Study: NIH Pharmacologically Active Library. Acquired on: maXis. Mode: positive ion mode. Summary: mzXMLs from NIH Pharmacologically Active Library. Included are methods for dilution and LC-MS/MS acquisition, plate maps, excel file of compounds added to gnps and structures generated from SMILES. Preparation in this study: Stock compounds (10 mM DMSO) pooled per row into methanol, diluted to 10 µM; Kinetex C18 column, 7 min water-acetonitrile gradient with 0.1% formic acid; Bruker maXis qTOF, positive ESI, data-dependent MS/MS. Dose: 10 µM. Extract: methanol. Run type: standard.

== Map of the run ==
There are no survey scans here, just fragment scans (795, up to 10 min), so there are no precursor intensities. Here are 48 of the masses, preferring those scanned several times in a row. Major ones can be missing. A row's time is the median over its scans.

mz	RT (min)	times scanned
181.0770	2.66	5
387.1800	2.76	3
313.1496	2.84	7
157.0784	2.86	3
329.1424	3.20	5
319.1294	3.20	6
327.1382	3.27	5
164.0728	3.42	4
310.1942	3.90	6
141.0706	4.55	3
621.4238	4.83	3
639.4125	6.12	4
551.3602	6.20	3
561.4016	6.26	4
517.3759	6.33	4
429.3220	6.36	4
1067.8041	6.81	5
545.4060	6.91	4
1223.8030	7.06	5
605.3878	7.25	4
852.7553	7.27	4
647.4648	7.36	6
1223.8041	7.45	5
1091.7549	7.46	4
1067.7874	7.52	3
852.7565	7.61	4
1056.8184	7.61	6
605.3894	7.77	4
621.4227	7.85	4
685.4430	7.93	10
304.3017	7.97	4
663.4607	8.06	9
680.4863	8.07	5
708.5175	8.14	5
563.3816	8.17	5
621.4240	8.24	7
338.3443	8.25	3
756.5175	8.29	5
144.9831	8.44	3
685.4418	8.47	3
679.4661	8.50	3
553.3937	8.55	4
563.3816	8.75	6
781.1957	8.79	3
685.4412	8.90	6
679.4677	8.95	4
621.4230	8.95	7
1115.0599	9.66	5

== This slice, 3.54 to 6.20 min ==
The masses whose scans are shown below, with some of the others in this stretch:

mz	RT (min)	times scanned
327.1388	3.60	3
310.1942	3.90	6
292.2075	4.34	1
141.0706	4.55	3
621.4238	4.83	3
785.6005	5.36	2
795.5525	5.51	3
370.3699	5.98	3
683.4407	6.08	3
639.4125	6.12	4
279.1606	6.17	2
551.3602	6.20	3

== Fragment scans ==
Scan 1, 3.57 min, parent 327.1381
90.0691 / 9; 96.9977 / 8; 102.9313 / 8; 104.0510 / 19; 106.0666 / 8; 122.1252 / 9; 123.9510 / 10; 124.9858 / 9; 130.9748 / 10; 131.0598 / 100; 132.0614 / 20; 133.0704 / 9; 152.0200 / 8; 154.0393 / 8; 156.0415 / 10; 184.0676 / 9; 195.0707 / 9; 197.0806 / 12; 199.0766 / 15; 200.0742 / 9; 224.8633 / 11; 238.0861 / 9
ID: Peaks explained: 197.0806 C11H9N4+, 131.0598 C8H7N2+, 106.0666 C7H8N+, 104.0510 C7H6N+. C18H19ClN4, seen as [M+H]+; assigned to Clc1ccc(N2CCN(Cc3c[nH]c4ncccc34)CC2)cc1. Estimated probability 1.00. Class: Diazinanes.
Chance of each structure for C18H19ClN4 [M+H]+: 100% Clc1ccc(N2CCN(Cc3c[nH]c4ncccc34)CC2)cc1; 0% other

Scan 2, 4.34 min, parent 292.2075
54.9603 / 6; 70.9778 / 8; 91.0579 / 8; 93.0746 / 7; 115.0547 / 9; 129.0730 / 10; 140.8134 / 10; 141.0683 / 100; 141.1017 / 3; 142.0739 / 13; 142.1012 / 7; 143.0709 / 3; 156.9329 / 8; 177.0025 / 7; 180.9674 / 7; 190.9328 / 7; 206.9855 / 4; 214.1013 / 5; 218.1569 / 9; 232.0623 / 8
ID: The ion is C21H26N+. Estimated probability 0.94. Class: Naphthalenes.

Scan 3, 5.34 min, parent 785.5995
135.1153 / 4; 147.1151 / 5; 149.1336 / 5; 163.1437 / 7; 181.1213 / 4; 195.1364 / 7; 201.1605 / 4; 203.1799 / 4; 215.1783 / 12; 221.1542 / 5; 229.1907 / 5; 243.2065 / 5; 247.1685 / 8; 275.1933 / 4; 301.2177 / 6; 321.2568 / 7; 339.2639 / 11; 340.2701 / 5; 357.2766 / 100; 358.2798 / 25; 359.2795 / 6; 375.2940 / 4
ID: Peaks explained: 357.2766 C24H37O2+, 339.2639 C24H35O+, 247.1685 C16H23O2+, 215.1783 C16H23+. The ion is C48H81O8+. Estimated probability 1.00. Class: Steroids and steroid derivatives.

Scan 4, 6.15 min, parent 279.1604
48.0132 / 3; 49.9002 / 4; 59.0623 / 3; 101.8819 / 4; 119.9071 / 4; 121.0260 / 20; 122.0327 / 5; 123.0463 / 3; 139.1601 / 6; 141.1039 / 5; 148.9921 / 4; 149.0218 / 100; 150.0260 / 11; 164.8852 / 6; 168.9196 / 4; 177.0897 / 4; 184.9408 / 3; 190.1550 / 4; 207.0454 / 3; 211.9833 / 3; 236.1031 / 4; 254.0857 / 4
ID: Likely formula C16H22O4 ([M+H]+, ion C16H23O4+). Estimated probability 0.90. Class: Benzene and substituted derivatives.
Chance of each structure for C16H22O4 [M+H]+: 23% Dibutyl phthalate, CCCCOC(=O)c1ccccc1C(=O)OCCCC; 6% Diisobutyl phthalate, CC(C)COC(=O)c1ccccc1C(=O)OCC(C)C; 71% other

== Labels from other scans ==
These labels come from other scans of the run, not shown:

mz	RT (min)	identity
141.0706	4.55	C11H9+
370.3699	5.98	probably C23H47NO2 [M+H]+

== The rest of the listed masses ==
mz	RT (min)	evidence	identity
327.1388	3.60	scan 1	Clc1ccc(N2CCN(Cc3c[nH]c4ncccc34)CC2)cc1, C18H19ClN4 [M+H]+
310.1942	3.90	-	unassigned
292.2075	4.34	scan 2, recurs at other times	C21H26N+ (perhaps background, or a peak's tail)
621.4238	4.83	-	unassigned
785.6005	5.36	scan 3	C48H81O8+
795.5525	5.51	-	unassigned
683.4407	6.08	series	likely an ethoxylated polymer, one of a series 44.026 Da apart in neutral mass
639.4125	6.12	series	likely an ethoxylated polymer, one of a series 44.026 Da apart in neutral mass
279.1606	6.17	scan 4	probably C16H22O4 [M+H]+
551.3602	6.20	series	likely an ethoxylated polymer, one of a series 44.026 Da apart in neutral mass